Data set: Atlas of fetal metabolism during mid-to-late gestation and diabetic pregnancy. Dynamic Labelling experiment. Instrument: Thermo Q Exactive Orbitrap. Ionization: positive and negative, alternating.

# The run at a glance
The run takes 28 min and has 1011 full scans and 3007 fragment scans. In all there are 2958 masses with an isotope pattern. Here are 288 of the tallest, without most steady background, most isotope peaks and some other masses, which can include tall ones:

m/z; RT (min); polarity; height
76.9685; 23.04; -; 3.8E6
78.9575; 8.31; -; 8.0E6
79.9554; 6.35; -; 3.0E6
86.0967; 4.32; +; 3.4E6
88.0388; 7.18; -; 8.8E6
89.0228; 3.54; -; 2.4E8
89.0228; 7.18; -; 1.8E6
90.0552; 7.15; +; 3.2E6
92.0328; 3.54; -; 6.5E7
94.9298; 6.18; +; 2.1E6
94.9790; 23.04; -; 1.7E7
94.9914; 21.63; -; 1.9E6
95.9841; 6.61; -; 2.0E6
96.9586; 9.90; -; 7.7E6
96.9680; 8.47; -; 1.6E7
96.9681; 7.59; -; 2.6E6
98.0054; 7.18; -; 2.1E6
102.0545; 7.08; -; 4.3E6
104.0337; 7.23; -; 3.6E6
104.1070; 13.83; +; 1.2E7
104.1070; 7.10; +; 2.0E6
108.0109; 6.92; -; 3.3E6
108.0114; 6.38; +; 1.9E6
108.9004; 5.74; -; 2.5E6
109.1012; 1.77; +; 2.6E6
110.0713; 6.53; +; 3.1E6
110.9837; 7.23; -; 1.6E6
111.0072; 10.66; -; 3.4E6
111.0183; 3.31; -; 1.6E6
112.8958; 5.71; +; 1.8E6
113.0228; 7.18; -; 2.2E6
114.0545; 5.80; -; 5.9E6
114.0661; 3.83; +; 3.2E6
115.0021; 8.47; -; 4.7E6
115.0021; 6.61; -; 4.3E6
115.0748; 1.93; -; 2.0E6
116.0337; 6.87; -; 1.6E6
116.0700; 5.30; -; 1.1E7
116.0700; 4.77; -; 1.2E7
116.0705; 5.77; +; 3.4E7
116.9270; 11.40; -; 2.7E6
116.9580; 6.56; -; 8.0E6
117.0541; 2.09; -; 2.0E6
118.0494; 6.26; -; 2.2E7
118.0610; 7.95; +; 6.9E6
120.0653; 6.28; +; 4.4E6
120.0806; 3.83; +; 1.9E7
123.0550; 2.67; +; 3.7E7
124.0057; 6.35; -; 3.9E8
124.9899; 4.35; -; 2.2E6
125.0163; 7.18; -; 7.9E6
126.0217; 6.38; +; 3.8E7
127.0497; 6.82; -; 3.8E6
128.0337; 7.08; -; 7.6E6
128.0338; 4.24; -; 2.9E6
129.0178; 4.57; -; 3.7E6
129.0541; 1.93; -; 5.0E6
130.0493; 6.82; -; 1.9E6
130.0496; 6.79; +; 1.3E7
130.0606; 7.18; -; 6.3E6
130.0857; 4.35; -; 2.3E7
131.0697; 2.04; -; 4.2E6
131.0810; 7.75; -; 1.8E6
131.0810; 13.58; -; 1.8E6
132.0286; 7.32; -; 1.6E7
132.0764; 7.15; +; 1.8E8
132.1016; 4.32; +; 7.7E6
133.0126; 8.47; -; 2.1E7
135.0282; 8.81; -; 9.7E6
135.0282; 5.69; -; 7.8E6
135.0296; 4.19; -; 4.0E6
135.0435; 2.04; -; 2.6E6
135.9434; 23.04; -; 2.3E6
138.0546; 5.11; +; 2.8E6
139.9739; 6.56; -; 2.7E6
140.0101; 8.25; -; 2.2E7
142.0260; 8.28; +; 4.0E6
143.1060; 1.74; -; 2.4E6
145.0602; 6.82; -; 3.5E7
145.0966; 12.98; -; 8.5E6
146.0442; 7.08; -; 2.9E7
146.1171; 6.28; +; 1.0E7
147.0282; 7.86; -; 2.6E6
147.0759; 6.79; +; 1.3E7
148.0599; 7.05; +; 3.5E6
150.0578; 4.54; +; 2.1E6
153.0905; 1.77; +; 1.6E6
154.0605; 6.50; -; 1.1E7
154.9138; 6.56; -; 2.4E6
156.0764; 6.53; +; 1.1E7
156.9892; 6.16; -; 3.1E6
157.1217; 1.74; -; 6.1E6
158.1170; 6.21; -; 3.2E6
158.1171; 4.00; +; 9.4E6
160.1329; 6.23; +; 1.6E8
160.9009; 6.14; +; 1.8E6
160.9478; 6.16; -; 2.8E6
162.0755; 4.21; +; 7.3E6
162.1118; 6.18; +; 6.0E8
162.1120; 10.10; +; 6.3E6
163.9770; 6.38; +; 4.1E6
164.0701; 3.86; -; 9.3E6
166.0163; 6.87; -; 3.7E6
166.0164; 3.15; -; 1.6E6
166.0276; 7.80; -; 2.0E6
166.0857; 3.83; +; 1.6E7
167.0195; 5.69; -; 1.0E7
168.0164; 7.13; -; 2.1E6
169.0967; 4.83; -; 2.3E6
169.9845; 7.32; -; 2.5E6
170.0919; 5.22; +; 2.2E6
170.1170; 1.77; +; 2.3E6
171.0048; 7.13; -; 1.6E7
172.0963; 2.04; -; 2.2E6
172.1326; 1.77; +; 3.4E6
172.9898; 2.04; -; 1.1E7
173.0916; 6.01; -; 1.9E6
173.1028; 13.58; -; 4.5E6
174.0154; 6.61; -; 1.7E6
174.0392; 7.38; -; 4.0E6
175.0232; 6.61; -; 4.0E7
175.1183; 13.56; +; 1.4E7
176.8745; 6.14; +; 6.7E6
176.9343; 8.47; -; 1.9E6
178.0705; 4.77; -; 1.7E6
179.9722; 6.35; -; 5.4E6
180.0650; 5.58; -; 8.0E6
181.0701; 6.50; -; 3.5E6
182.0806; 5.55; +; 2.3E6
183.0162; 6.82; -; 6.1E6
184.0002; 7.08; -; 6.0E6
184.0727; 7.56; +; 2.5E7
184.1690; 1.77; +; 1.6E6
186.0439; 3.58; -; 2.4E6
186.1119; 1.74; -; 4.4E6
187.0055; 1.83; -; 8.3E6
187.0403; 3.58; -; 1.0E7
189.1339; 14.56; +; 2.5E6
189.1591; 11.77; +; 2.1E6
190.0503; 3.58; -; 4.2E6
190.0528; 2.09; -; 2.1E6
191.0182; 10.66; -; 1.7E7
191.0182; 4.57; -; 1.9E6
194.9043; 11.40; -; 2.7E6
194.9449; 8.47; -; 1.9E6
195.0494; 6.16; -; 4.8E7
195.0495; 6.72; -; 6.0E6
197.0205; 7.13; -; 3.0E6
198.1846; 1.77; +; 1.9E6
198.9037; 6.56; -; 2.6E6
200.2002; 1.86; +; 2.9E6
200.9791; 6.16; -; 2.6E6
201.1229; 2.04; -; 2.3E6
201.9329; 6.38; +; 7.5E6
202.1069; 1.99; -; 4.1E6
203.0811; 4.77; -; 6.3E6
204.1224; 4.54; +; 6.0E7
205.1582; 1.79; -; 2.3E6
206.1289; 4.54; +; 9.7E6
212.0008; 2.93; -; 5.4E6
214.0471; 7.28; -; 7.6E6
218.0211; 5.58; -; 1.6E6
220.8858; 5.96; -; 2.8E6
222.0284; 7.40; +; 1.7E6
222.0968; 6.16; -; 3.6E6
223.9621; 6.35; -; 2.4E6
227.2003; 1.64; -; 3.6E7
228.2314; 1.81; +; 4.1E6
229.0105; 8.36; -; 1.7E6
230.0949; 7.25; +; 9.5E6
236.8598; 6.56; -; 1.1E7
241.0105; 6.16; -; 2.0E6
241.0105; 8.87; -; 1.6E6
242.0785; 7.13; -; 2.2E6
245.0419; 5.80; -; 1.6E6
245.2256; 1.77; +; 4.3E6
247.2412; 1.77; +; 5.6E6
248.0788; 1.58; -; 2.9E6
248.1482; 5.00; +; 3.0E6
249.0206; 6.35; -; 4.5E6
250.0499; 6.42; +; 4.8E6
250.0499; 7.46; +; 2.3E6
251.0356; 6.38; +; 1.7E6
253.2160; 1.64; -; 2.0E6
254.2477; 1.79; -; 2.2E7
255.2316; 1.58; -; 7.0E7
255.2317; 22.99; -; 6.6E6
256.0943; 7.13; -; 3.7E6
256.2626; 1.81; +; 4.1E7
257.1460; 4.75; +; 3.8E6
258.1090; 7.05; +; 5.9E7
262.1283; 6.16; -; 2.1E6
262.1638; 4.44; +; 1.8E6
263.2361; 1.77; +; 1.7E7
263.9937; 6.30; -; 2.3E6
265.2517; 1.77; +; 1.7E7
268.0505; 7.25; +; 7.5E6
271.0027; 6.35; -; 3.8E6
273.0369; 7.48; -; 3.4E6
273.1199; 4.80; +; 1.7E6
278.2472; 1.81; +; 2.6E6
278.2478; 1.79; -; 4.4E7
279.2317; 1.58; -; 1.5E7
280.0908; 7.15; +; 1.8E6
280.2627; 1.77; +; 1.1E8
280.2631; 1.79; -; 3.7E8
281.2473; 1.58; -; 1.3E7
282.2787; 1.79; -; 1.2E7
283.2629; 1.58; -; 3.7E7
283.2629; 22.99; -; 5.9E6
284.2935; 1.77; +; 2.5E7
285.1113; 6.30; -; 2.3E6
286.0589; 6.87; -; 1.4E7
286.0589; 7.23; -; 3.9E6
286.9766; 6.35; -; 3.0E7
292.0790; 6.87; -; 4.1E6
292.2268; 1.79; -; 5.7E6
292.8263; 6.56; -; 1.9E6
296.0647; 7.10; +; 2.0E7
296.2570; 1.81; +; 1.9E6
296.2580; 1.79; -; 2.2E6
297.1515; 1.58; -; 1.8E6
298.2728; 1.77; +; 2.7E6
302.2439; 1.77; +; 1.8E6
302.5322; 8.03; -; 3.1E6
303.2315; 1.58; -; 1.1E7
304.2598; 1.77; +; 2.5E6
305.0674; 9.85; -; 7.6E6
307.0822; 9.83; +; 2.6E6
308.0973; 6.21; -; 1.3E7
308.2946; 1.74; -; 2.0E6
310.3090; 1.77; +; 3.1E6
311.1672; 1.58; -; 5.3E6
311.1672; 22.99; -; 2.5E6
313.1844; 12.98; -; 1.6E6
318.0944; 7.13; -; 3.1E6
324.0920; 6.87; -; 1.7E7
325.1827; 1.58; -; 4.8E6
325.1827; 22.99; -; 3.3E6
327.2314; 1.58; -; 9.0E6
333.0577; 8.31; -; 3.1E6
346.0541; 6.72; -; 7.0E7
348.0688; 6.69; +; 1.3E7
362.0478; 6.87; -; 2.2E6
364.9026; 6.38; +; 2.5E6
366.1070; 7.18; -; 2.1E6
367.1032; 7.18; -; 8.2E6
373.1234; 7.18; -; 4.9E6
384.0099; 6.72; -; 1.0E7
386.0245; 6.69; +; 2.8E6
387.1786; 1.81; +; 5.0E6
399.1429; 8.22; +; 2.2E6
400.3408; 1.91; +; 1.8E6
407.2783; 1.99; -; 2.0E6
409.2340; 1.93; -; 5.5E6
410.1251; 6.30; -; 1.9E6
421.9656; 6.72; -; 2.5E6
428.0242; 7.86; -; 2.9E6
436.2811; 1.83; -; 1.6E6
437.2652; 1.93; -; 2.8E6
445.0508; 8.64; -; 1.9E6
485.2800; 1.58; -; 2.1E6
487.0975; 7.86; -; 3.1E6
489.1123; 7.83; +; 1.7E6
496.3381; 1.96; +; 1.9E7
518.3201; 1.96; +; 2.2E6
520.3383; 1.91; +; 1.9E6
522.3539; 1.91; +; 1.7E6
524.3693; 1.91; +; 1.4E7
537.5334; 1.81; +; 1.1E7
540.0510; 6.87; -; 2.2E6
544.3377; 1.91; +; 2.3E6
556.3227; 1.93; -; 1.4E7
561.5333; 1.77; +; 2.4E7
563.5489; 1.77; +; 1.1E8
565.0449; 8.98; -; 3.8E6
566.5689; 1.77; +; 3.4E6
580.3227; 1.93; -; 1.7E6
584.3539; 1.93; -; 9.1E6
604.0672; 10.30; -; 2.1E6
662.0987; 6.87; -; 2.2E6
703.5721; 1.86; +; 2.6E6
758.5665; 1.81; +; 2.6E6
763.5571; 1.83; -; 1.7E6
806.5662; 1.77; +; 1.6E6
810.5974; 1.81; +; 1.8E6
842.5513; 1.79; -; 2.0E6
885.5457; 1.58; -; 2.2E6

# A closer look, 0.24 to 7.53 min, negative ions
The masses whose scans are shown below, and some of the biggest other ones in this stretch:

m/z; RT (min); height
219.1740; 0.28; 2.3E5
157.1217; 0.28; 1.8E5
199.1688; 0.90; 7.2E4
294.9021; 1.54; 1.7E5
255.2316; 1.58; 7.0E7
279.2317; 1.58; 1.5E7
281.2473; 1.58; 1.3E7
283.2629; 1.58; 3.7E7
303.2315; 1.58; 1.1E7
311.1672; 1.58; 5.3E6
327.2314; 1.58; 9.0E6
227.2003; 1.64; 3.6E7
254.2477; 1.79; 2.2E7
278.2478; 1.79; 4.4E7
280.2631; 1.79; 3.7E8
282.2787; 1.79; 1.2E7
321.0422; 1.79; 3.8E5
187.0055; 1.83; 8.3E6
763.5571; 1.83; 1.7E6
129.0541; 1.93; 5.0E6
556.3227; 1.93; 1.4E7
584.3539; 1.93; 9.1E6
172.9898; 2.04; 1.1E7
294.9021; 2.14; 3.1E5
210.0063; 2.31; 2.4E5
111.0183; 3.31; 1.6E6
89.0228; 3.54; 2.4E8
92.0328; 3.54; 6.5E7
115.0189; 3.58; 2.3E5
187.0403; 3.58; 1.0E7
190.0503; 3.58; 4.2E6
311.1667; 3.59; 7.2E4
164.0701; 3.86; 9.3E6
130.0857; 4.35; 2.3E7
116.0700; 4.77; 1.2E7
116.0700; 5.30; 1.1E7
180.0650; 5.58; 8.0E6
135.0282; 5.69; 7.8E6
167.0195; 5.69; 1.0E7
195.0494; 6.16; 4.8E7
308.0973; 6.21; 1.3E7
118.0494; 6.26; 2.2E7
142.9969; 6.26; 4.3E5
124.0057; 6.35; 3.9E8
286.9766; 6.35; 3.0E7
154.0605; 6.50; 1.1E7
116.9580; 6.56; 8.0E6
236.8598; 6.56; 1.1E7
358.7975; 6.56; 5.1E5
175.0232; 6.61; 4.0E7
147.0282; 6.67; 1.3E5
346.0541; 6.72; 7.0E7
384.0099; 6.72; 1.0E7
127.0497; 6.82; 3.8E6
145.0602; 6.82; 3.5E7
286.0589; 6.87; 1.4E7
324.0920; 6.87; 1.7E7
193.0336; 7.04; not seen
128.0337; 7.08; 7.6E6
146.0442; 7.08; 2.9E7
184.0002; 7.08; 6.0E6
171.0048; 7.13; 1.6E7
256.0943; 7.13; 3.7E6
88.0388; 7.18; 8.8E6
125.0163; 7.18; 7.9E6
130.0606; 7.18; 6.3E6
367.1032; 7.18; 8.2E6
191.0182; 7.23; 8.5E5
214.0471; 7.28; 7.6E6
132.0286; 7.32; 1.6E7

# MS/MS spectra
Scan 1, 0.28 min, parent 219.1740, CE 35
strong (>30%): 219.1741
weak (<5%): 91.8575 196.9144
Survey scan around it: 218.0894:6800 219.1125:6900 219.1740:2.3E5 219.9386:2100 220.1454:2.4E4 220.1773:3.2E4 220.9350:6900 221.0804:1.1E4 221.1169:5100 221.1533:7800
The ion is C15H23O-. This scan alone may not settle the call.

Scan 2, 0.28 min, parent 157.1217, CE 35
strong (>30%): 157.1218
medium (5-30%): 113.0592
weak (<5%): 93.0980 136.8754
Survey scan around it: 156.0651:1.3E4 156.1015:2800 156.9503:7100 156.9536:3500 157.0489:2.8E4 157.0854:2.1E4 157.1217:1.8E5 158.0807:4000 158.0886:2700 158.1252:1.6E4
Ion formula probably C9H17O2-. This scan alone may not settle the call.

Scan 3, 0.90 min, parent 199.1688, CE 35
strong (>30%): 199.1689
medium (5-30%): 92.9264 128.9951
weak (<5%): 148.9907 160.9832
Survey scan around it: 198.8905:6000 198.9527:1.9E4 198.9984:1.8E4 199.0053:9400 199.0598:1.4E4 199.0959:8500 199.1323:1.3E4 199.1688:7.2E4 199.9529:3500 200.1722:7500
Ion formula probably C12H23O2-. The spectrum may be mixed.

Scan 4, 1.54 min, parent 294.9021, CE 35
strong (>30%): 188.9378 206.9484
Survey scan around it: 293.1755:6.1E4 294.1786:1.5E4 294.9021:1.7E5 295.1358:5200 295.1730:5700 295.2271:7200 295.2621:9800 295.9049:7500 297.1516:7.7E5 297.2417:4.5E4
Likely inorganic or metal-containing ion. (p = 0.80)

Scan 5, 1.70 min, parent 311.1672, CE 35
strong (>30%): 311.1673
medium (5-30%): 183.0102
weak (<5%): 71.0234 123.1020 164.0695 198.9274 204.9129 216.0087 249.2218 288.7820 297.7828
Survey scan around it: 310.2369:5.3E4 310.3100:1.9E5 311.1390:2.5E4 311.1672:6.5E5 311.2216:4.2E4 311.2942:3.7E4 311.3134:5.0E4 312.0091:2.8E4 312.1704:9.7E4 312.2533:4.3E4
The ion is C17H27O3S-. This scan alone may not settle the call.

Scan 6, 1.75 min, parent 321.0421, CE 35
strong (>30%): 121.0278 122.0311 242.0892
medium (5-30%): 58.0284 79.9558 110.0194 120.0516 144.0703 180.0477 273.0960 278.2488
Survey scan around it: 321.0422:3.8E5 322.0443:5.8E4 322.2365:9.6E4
Ion formula probably C15H13O6S-. This scan alone may not settle the call. Much of the strong signal is not assigned to this ion.

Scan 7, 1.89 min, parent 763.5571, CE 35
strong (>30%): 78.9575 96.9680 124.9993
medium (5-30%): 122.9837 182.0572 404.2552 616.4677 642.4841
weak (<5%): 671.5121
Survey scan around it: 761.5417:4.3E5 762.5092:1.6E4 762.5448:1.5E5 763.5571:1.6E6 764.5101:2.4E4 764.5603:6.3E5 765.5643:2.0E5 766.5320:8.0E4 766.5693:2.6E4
Ion formula probably C40H80N2O9P-. Much of the strong signal is not assigned to this ion.

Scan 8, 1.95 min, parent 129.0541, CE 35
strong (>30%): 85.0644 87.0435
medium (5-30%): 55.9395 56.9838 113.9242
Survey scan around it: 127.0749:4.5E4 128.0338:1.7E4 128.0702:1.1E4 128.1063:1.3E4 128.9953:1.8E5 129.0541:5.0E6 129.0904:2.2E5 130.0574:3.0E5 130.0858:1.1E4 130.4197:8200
Neutral losses: C2H2O to 87.0435, CO2 to 85.0644. No confident formula. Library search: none.

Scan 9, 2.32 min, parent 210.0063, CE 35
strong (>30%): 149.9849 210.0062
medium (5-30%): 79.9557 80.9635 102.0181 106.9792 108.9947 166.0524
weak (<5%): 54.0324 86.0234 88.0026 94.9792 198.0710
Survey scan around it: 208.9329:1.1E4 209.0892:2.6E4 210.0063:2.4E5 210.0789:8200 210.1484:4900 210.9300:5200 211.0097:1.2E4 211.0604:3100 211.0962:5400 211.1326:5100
Ion formula probably C5H8NO6S-. The call may need more than this one scan. Much of the strong signal is not assigned to this ion.

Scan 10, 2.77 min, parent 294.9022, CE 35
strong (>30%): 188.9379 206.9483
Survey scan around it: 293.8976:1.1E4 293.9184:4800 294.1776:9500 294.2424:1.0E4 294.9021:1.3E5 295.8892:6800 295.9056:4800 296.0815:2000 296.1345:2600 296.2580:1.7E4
Likely inorganic or metal-containing ion. (p = 0.80)

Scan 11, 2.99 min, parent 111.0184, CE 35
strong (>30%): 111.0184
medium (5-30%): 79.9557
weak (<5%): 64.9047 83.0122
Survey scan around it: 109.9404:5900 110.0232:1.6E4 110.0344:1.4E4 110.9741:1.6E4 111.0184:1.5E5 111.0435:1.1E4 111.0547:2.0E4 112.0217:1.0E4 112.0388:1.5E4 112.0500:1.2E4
Likely inorganic or metal-containing ion. This scan alone may not settle the call. (p = 0.76)

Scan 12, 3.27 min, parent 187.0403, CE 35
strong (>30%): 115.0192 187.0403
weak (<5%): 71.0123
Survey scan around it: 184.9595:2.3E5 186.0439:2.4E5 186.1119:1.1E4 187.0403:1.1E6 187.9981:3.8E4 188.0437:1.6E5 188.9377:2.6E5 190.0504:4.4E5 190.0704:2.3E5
Formula candidates: C11H7O3- 0.19. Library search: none.

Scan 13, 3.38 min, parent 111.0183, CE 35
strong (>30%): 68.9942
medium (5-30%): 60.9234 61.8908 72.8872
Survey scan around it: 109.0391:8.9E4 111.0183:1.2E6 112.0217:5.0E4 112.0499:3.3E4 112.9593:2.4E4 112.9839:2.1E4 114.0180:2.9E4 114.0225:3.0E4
Likely inorganic or metal-containing ion. This scan alone may not settle the call. (p = 0.77)

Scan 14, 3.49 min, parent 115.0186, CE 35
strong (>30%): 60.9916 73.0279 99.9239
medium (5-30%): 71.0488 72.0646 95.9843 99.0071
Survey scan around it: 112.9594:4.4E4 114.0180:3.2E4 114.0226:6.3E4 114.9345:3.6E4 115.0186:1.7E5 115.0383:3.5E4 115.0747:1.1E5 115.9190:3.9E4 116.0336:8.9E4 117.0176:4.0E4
Ion formula probably C8H3O-. Possibly formed in the source. Much of the strong signal is not assigned to this ion. The spectrum may be mixed.

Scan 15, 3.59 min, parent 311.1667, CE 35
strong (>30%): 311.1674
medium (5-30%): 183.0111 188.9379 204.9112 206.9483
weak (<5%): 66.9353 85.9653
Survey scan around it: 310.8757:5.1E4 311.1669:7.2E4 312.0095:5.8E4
C17H27O3S-; most likely C17H28O3S as [M-H]-. No structure assigned.

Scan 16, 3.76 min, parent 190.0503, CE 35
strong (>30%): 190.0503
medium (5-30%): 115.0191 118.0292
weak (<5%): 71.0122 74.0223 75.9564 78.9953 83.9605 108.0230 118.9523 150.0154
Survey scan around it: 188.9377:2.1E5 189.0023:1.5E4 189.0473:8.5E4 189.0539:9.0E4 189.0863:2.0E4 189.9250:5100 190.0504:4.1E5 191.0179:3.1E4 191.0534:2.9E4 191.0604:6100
Ion formula probably C10H8NO3-. (p = 0.73).
Assigned peaks:
118.0292: C7H4NO- loss of C3H4O2
190.0503: C10H8NO3- (precursor)

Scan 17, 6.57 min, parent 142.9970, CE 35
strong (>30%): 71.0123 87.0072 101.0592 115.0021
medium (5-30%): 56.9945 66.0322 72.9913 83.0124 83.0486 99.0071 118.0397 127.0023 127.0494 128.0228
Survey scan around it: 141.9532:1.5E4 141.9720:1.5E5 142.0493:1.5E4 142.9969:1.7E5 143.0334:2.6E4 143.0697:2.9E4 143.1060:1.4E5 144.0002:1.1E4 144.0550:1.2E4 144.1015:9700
Neutral losses: CO to 115.0021. No confident formula. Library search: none. The spectrum may be mixed.

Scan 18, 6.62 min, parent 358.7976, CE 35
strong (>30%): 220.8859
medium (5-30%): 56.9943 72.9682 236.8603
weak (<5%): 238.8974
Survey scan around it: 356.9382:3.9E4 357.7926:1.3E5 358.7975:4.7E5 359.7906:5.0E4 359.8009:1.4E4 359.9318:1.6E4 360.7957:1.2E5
Likely inorganic or metal-containing ion. (p = 0.80)

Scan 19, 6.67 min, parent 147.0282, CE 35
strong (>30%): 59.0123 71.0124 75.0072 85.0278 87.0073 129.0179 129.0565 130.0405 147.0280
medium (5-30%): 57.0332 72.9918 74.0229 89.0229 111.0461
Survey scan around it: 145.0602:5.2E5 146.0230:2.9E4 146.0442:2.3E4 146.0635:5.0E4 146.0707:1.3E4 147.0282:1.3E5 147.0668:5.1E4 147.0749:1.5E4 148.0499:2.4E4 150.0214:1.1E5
Neutral losses: H2O to 129.0179, C2H4O2 to 87.0073. No confident formula. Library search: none.

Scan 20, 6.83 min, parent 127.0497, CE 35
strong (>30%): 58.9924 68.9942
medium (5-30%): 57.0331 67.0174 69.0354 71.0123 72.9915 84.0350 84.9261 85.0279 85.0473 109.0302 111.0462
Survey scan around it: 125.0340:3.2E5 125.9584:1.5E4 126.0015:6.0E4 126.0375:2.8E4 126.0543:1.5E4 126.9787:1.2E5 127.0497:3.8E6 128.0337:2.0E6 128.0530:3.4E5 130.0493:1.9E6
No confident formula. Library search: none.

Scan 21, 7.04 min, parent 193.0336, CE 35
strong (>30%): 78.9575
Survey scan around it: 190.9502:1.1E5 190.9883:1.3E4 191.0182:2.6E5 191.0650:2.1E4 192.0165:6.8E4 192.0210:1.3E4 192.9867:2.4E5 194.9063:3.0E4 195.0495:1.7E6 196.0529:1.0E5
Likely inorganic or metal-containing ion. (p = 0.65)

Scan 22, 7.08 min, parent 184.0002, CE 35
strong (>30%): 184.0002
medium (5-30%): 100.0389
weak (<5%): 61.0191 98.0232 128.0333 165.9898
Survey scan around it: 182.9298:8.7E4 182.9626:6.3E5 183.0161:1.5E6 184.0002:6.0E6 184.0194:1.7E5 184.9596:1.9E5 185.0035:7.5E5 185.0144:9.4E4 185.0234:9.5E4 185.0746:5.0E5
Ion formula probably C5H2N3O5-. The call may need more than this one scan.

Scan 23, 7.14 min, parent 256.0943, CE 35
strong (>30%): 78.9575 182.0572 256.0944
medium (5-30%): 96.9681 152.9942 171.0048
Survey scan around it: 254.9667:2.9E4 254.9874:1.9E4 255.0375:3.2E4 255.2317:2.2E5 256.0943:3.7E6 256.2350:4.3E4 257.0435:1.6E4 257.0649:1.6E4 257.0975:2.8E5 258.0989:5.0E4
The ion is C8H19NO6P-. Much of the strong signal is not assigned to this ion.

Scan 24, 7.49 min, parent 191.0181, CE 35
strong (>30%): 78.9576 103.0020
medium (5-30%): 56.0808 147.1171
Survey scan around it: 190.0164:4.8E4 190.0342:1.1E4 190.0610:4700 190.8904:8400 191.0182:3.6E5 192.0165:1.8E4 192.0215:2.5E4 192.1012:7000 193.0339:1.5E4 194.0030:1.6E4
The ion is C6H7O7-. This scan alone may not settle the call. Much of the strong signal is not assigned to this ion.

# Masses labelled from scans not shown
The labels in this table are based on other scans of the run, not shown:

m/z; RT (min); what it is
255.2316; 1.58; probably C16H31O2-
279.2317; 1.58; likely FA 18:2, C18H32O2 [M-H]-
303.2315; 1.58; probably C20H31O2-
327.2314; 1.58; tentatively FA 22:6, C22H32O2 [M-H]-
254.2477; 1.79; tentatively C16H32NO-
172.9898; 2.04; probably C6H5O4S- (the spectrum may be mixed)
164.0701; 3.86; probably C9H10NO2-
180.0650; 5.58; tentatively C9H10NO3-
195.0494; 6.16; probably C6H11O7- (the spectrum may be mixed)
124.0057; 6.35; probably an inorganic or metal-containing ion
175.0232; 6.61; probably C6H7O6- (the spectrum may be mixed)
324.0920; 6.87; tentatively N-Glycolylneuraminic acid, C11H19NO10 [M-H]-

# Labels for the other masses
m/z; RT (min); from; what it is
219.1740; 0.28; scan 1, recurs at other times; probably C15H23O- (perhaps background, or a peak's tail)
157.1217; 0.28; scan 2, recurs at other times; tentatively C9H17O2- (perhaps background, or a peak's tail)
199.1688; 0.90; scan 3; tentatively C12H23O2- (the spectrum may be mixed)
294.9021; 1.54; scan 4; probably an inorganic or metal-containing ion
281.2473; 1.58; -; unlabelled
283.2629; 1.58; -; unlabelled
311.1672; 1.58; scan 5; probably C17H27O3S-
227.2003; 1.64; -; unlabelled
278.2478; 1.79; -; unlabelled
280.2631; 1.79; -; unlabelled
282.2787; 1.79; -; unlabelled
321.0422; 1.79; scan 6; tentatively C15H13O6S- (the spectrum may be mixed)
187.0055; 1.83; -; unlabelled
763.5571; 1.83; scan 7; tentatively C40H80N2O9P- (the spectrum may be mixed)
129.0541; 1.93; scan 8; unlabelled
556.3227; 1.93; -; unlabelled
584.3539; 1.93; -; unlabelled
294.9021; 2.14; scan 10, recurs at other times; probably an inorganic or metal-containing ion (perhaps background, or a peak's tail)
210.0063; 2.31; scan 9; tentatively C5H8NO6S- (the spectrum may be mixed)
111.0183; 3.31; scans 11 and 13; probably an inorganic or metal-containing ion
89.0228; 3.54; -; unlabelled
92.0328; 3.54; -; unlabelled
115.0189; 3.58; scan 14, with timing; C8H3O-, probably an in-source fragment of the molecule that gives 190.0503 (tentatively C10H8NO3-)
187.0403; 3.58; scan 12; unlabelled
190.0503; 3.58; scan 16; tentatively C10H8NO3-
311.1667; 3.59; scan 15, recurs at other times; probably C17H28O3S [M-H]- (perhaps background, or a peak's tail)
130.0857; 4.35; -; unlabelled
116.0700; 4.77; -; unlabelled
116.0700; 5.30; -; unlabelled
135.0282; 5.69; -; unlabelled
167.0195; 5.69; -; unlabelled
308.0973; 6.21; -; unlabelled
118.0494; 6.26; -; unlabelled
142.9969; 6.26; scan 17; unlabelled
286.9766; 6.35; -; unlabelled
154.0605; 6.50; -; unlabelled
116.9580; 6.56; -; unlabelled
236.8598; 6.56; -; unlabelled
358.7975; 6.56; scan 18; probably an inorganic or metal-containing ion
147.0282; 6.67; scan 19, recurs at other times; unlabelled (perhaps background, or a peak's tail)
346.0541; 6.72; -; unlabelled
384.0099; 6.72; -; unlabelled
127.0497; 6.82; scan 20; unlabelled
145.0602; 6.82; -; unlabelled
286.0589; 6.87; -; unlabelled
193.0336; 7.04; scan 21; probably an inorganic or metal-containing ion (not in the survey scan, so doubtful)
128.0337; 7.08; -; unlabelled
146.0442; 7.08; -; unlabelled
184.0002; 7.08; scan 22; tentatively C5H2N3O5-
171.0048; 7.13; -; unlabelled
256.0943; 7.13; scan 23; probably C8H19NO6P- (the spectrum may be mixed)
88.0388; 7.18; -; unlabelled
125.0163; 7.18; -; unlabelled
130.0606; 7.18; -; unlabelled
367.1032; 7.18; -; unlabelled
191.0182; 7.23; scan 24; probably C6H7O7- (the spectrum may be mixed)
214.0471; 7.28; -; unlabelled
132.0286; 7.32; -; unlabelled